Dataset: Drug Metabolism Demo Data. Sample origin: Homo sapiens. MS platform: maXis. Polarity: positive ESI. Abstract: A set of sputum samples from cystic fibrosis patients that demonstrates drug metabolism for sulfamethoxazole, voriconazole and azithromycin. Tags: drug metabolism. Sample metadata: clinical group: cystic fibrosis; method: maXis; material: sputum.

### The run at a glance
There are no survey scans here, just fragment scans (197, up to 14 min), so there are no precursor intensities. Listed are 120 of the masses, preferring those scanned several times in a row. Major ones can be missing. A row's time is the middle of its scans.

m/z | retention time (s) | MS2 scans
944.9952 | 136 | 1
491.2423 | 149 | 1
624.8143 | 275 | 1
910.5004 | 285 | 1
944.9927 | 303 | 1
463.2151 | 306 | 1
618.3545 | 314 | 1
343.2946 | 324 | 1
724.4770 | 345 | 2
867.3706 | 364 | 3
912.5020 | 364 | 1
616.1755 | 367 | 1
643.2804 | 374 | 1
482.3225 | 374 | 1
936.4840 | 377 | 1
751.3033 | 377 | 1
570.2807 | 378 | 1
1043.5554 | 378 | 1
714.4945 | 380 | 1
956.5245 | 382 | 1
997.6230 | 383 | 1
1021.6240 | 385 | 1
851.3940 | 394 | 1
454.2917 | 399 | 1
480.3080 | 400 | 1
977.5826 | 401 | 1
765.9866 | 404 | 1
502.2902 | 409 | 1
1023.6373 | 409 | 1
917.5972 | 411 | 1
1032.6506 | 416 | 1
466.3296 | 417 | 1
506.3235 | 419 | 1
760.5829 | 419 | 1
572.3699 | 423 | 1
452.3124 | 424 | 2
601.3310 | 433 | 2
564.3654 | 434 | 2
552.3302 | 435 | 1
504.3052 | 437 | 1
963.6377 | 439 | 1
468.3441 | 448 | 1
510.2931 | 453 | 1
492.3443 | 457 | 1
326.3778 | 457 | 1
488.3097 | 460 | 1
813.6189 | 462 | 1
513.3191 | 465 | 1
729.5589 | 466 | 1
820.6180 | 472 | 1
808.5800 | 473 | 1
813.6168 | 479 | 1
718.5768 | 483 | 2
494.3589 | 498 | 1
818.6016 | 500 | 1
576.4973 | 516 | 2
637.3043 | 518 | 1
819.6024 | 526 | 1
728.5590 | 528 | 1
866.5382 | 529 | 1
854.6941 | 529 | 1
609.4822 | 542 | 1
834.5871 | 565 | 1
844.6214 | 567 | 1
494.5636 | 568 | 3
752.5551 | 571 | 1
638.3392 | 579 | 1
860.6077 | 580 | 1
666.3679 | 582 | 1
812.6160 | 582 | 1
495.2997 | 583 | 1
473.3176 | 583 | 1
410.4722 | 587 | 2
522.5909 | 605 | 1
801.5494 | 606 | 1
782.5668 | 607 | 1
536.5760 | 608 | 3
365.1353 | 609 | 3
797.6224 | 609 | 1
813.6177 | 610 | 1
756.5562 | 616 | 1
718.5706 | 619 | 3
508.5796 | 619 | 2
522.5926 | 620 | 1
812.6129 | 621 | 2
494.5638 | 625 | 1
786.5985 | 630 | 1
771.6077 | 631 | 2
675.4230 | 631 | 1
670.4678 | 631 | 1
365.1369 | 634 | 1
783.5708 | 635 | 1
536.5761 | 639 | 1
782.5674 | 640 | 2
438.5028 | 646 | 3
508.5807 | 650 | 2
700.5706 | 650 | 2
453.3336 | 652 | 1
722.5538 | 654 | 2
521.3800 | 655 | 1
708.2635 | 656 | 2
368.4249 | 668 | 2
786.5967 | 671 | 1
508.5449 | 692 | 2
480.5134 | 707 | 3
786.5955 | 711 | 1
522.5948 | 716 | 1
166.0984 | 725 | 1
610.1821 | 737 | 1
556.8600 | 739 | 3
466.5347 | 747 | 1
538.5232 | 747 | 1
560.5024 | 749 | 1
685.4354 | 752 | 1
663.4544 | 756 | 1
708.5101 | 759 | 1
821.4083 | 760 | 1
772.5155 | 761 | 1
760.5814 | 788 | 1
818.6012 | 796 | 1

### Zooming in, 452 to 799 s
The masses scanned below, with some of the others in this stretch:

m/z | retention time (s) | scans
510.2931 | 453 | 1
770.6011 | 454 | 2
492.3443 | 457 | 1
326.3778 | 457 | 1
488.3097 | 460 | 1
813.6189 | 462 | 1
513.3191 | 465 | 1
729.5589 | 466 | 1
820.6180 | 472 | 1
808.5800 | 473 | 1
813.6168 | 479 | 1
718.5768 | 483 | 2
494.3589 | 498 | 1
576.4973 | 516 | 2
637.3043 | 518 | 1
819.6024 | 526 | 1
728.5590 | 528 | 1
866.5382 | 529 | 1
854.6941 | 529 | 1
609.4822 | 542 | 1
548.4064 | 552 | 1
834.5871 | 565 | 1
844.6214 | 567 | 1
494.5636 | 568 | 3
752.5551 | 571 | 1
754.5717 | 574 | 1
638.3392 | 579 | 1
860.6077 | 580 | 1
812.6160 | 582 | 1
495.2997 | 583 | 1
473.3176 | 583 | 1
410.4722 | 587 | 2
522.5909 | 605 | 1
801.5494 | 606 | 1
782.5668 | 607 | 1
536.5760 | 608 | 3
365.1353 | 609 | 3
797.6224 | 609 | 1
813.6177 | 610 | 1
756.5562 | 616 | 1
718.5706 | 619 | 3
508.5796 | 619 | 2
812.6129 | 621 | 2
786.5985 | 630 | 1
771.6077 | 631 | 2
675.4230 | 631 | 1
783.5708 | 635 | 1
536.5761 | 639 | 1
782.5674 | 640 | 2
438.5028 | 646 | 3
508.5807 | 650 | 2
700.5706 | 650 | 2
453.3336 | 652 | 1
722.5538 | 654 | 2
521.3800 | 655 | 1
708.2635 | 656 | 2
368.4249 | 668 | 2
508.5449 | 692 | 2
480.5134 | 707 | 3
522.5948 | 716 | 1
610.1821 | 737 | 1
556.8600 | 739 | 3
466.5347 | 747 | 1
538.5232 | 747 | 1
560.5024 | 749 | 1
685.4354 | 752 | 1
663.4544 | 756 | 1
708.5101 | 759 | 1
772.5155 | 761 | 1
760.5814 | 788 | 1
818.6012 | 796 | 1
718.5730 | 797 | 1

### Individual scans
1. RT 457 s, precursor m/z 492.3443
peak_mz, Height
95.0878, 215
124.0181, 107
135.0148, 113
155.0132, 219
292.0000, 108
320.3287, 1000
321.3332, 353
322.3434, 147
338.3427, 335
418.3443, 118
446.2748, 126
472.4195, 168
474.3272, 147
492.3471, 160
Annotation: Best ion formula, uncertain: C25H51NO6P+.

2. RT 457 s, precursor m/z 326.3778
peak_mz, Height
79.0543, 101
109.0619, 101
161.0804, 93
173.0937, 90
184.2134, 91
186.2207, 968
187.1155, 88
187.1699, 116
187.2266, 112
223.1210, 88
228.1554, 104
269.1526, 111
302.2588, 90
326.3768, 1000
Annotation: Tentatively Didecyl-dimethylammonium, CCCCCCCCCC[N+](C)(C)CCCCCCCCCC or a related isomer (C22H48N, [M]+). Confidence 0.59. Likely class: Organonitrogen compounds.
Assigned peaks:
- m/z 326.3768 precursor
- m/z 186.2207 C12H28N+

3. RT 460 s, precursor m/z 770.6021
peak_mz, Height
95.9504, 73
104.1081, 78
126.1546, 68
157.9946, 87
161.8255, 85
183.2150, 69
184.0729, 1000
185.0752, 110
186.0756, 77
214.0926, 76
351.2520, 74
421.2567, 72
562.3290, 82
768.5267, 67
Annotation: C44H85NO7P+; most likely C44H84NO7P as [M+H]+. No structure assigned. Confidence 0.75.
Assigned peaks:
- m/z 351.2520 C21H35O4+

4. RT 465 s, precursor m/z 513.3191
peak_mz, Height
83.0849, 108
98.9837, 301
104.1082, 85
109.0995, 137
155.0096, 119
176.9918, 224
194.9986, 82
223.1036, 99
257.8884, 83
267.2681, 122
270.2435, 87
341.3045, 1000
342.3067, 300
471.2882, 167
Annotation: Likely the lipid LPG 18:0 (C24H49O9P, [M+H]+). Confidence 0.75.
Assigned peaks:
- m/z 341.3045 C21H41O3+
- m/z 267.2681 C18H35O+
- m/z 155.0096 C3H8O5P+
- m/z 98.9837 H4O4P+
- m/z 83.0849 C6H11+

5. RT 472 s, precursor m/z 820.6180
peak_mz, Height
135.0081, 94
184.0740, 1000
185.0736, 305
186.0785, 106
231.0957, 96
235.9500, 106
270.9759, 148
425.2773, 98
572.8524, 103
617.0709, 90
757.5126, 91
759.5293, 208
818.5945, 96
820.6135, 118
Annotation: Likely the lipid PC O-40:6 (C48H86NO7P, [M+H]+). Confidence 0.75.

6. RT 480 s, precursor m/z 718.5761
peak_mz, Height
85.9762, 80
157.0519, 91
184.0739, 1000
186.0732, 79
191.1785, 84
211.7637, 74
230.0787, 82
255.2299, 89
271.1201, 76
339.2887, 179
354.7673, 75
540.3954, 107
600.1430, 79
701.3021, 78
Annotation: Tentatively the lipid PC O-32:1 (C40H80NO7P, [M+H]+). Confidence 0.58.
Assigned peaks:
- m/z 339.2887 C21H39O3+
- m/z 230.0787 C6H17NO6P+
- m/z 191.1785 C14H23+

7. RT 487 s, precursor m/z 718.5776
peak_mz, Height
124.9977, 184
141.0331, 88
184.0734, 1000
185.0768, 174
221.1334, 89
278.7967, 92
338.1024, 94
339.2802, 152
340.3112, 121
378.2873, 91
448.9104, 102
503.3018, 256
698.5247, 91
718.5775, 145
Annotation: C40H81NO7P+; most likely C40H80NO7P as [M+H]+. No structure assigned. Confidence 0.75.
Assigned peaks:
- m/z 718.5775 precursor
- m/z 221.1334 C17H17+

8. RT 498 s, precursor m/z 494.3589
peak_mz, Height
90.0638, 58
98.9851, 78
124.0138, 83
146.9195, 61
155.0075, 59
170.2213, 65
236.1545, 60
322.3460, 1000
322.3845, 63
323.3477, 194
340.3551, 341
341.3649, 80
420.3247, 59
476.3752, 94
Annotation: Likely the lipid LPE O-20:1 (C25H52NO6P, [M+H]+). Confidence 0.75.
Assigned peaks:
- m/z 420.3247 C22H47NO4P+
- m/z 322.3460 C22H44N+
- m/z 98.9851 H4O4P+

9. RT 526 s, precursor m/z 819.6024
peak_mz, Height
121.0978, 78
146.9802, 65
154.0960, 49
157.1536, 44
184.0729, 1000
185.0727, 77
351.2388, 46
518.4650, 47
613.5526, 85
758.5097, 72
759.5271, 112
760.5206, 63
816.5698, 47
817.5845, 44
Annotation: Best ion formula, uncertain: C47H84N2O7P+. Confidence 0.58.
Assigned peaks:
- m/z 121.0978 C4H13N2O2+

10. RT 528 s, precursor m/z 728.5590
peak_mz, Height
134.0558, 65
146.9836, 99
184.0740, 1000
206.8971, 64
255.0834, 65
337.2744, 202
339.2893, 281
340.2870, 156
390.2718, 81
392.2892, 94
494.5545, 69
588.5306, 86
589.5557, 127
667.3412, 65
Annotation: Best ion formula, uncertain: C41H79NO7P+.
Assigned peaks:
- m/z 589.5557 C39H73O3+
- m/z 339.2893 C21H39O3+
- m/z 337.2744 C21H37O3+
- m/z 146.9836 C4H4O4P+

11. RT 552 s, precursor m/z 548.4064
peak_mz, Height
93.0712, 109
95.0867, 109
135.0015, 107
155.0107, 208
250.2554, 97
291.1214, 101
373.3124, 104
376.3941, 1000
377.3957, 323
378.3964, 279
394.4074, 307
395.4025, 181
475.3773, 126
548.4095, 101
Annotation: Tentatively the lipid LPE 24:0 (C29H60NO7P, [M+H-H2O]+).

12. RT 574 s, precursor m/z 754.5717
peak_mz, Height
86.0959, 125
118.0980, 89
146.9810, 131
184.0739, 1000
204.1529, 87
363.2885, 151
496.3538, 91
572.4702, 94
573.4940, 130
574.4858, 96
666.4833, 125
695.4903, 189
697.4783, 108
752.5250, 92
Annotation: Best ion formula, uncertain: C43H81NO7P+. Confidence 0.63.
Assigned peaks:
- m/z 496.3538 C28H51NO4P+
- m/z 363.2885 C23H39O3+
- m/z 86.0959 C5H12N+

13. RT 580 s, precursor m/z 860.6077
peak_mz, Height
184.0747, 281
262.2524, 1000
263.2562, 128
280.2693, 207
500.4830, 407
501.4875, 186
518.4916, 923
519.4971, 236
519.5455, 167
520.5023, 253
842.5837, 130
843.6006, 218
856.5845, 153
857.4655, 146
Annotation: Likely the lipid Hex2Cer 34:2;O2 (C46H85NO13, [M+H]+).

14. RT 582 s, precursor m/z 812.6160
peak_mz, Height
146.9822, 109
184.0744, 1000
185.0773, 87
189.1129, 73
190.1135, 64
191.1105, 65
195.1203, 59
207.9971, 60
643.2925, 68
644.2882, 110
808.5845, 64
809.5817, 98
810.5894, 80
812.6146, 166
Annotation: Best ion formula, uncertain: C46H87NO8P+.

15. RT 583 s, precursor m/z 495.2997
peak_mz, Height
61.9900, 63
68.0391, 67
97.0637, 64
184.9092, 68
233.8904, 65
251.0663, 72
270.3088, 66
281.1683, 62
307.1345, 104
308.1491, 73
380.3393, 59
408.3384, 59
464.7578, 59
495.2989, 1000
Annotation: Composition C29H45NaO3P+; not identified further. Another ion of the same compound would help confirm this.

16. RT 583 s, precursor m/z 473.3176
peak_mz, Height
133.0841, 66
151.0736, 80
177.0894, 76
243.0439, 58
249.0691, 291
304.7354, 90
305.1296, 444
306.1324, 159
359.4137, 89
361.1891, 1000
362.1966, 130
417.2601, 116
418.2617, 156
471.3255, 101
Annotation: C29H46O3P+; most likely C29H45O3P as [M+H]+. No structure assigned. Much of the strong signal is not assigned to this ion.

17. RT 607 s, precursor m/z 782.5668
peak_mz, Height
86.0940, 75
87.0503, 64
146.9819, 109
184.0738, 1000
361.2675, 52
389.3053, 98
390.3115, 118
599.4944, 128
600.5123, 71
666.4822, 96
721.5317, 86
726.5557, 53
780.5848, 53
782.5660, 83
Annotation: Best ion formula, uncertain: C42H82NNaO8P+. Confidence 0.69.
Assigned peaks:
- m/z 782.5660 precursor
- m/z 666.4822 C36H70NNaO6P+
- m/z 389.3053 C25H41O3+
- m/z 146.9819 C2H5NaO4P+

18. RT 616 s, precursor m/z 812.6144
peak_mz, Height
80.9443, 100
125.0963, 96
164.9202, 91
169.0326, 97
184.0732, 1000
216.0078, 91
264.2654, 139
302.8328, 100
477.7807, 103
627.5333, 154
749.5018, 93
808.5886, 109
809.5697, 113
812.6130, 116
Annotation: C46H87NO8P+; most likely C46H86NO8P as [M+H]+. No structure assigned. Confidence 0.75.
Assigned peaks:
- m/z 812.6130 precursor
- m/z 627.5333 C41H71O4+
- m/z 125.0963 C8H13O+

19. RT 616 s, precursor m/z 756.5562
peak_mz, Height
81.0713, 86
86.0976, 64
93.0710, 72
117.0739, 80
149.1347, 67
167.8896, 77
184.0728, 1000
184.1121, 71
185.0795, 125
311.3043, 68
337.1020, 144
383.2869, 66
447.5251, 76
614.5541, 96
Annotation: C42H79NO8P+; most likely C42H78NO8P as [M+H]+. No structure assigned. Confidence 0.75. Likely class: Glycerophospholipids.
Assigned peaks:
- m/z 184.1121 C13H14N+

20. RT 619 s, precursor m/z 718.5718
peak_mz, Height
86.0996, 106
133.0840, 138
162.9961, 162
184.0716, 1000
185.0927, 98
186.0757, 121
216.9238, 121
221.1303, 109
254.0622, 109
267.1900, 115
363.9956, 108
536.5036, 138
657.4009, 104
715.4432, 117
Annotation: Best ion formula, uncertain: C40H81NO7P+.

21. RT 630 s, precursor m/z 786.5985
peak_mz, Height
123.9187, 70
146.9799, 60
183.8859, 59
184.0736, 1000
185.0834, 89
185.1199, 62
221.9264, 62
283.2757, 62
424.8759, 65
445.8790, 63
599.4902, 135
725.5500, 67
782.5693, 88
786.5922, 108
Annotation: Best ion formula, uncertain: C44H85NO8P+. Confidence 0.75.
Assigned peaks:
- m/z 786.5922 precursor
- m/z 725.5500 C42H78O7P+

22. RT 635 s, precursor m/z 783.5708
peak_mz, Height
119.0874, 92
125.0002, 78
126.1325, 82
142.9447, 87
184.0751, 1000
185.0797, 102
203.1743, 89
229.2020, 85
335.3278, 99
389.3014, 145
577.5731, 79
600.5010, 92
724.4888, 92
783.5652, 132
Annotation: Tentatively the lipid PC 36:4 (C44H80NO8P, [M+H]+). What was isolated is the M+1 isotope of that ion. Confidence 0.68.

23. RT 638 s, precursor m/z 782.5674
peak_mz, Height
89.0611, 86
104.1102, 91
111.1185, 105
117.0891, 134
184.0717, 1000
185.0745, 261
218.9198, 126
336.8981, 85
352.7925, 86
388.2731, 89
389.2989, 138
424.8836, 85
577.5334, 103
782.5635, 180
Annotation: Best ion formula, uncertain: C44H81NO8P+.

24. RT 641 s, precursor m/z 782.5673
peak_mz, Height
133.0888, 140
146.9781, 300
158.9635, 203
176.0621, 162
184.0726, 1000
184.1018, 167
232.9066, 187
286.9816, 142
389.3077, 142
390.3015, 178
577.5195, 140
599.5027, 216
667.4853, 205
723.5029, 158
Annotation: Likely the lipid PC 36:4 (C44H80NO8P, [M+H]+).

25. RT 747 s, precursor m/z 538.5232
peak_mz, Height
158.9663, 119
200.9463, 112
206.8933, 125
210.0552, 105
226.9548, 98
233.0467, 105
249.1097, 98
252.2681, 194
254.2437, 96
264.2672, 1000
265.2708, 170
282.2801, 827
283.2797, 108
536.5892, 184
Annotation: Best ion formula, uncertain: C34H68NO3+.

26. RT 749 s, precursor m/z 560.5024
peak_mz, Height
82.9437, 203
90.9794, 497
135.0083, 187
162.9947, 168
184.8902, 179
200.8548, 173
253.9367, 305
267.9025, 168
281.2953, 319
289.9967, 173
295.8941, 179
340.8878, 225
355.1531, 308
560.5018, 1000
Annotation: Best ion formula, uncertain: C34H67NNaO3+. Another ion of the same compound would help confirm this.

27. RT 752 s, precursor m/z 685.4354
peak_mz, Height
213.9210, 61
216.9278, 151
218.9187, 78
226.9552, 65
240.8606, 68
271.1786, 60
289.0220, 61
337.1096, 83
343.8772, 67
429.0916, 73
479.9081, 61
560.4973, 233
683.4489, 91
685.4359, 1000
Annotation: Composition C42H63NaO4P+; not identified further. Another ion of the same compound would help confirm this.

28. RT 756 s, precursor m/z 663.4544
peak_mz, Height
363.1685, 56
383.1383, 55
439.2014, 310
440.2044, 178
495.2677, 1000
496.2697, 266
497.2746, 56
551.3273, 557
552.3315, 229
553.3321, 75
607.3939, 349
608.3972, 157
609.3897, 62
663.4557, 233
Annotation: Composition C42H64O4P+; not identified further.

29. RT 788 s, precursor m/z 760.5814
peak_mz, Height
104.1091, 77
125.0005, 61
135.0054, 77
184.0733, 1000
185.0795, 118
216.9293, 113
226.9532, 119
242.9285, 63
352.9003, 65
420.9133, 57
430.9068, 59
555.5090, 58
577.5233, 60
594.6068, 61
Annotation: [M+H]+ of PC 34:1, C42H82NO8P. Confidence 1.00.
Assigned peaks:
- m/z 125.0005 C2H6O4P+

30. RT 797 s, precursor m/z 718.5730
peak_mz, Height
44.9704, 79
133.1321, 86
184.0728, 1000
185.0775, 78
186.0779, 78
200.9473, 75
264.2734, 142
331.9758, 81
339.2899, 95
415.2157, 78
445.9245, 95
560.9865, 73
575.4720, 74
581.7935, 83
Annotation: Likely the lipid PC O-32:1 (C40H80NO7P, [M+H]+). Confidence 0.75.
Assigned peaks:
- m/z 339.2899 C21H39O3+

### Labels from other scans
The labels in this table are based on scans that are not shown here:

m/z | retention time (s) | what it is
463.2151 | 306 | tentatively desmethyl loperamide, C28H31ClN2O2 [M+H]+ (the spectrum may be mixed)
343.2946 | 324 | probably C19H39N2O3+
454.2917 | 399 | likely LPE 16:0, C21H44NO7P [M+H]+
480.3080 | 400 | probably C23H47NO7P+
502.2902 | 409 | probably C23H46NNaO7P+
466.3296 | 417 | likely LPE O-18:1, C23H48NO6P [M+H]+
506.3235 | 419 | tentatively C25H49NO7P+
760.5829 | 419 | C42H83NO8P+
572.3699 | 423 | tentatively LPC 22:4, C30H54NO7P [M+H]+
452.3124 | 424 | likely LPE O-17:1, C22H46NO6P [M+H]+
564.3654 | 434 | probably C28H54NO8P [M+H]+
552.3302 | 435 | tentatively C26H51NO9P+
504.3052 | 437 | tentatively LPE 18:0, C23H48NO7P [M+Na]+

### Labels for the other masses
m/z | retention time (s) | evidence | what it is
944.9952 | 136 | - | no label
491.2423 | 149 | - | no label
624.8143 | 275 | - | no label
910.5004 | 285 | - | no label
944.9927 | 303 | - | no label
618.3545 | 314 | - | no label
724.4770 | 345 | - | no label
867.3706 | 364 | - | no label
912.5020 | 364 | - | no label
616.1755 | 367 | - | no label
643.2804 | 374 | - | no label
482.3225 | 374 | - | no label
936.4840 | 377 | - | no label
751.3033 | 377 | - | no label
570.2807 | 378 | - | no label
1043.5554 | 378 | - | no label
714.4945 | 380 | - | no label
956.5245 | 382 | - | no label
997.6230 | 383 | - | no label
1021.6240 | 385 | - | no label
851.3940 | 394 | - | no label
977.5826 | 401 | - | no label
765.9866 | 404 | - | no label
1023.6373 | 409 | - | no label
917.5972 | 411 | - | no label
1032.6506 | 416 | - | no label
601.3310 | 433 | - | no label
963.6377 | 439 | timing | probably [2M+H]+ of the molecule that gives 504.3052 (tentatively LPE 18:0)
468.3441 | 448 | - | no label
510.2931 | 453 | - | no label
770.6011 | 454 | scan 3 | probably C44H84NO7P [M+H]+
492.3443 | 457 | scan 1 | tentatively C25H51NO6P+
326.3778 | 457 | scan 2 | tentatively Didecyl-dimethylammonium or an isomer, C22H48N [M]+, usually a lab contaminant
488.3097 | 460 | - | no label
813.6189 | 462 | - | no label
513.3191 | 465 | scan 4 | likely LPG 18:0, C24H49O9P [M+H]+
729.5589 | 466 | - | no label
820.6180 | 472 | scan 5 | likely PC O-40:6, C48H86NO7P [M+H]+
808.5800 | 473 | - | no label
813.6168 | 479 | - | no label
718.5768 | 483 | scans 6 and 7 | tentatively PC O-32:1, C40H80NO7P [M+H]+
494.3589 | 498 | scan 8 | likely LPE O-20:1, C25H52NO6P [M+H]+
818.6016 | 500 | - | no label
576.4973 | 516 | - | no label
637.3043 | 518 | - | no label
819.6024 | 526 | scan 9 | tentatively C47H84N2O7P+
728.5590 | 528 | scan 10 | tentatively C41H79NO7P+
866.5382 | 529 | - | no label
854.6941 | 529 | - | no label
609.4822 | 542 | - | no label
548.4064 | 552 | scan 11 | tentatively LPE 24:0, C29H60NO7P [M+H-H2O]+
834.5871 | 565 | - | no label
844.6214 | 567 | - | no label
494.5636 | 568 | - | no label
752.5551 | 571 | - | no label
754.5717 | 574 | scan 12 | tentatively C43H81NO7P+
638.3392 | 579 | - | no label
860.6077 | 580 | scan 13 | likely Hex2Cer 34:2;O2, C46H85NO13 [M+H]+
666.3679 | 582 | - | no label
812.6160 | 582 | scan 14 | tentatively C46H87NO8P+
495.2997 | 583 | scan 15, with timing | probably [M+Na]+ of the molecule that gives 473.3176 (C29H45O3P)
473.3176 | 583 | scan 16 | probably C29H45O3P [M+H]+ (the spectrum may be mixed)
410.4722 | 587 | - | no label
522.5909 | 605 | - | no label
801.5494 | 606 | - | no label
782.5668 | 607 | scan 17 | tentatively C42H82NNaO8P+
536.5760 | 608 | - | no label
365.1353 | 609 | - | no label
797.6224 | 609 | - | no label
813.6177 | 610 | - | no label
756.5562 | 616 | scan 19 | probably C42H78NO8P [M+H]+
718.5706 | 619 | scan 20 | tentatively C40H81NO7P+
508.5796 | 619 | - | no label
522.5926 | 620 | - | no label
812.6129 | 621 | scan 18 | probably C46H86NO8P [M+H]+
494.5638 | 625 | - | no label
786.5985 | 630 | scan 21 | tentatively C44H85NO8P+
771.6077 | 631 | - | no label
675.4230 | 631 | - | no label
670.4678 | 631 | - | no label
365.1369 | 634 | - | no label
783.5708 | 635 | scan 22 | perhaps an isotope peak of C44H81NO8P+
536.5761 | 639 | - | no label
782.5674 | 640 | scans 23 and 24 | likely PC 36:4, C44H80NO8P [M+H]+
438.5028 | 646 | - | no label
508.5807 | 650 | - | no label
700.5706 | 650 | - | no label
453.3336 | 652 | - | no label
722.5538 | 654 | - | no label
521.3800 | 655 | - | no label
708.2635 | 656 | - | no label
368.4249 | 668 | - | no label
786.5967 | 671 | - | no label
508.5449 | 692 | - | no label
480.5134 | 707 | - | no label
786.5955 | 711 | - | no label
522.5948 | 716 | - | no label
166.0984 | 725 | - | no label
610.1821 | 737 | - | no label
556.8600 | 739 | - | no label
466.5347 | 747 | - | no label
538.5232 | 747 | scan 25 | tentatively C34H68NO3+
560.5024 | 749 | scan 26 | tentatively C34H67NNaO3+
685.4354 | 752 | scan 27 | probably C42H63NaO4P+
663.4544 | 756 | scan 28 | probably C42H64O4P+
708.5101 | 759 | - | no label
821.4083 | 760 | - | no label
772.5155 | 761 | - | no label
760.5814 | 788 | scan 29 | PC 34:1, C42H82NO8P [M+H]+
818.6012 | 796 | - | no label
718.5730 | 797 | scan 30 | likely PC O-32:1, C40H80NO7P [M+H]+

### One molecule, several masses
- At 437 s, 2 masses probably come from one molecule, tentatively LPE 18:0 (C23H48NO7P): 504.3052 [M+Na]+ and 963.6377 [2M+H]+.
- At 583 s, 2 masses probably come from one molecule, C29H45O3P: 473.3176 [M+H]+ and 495.2997 [M+Na]+.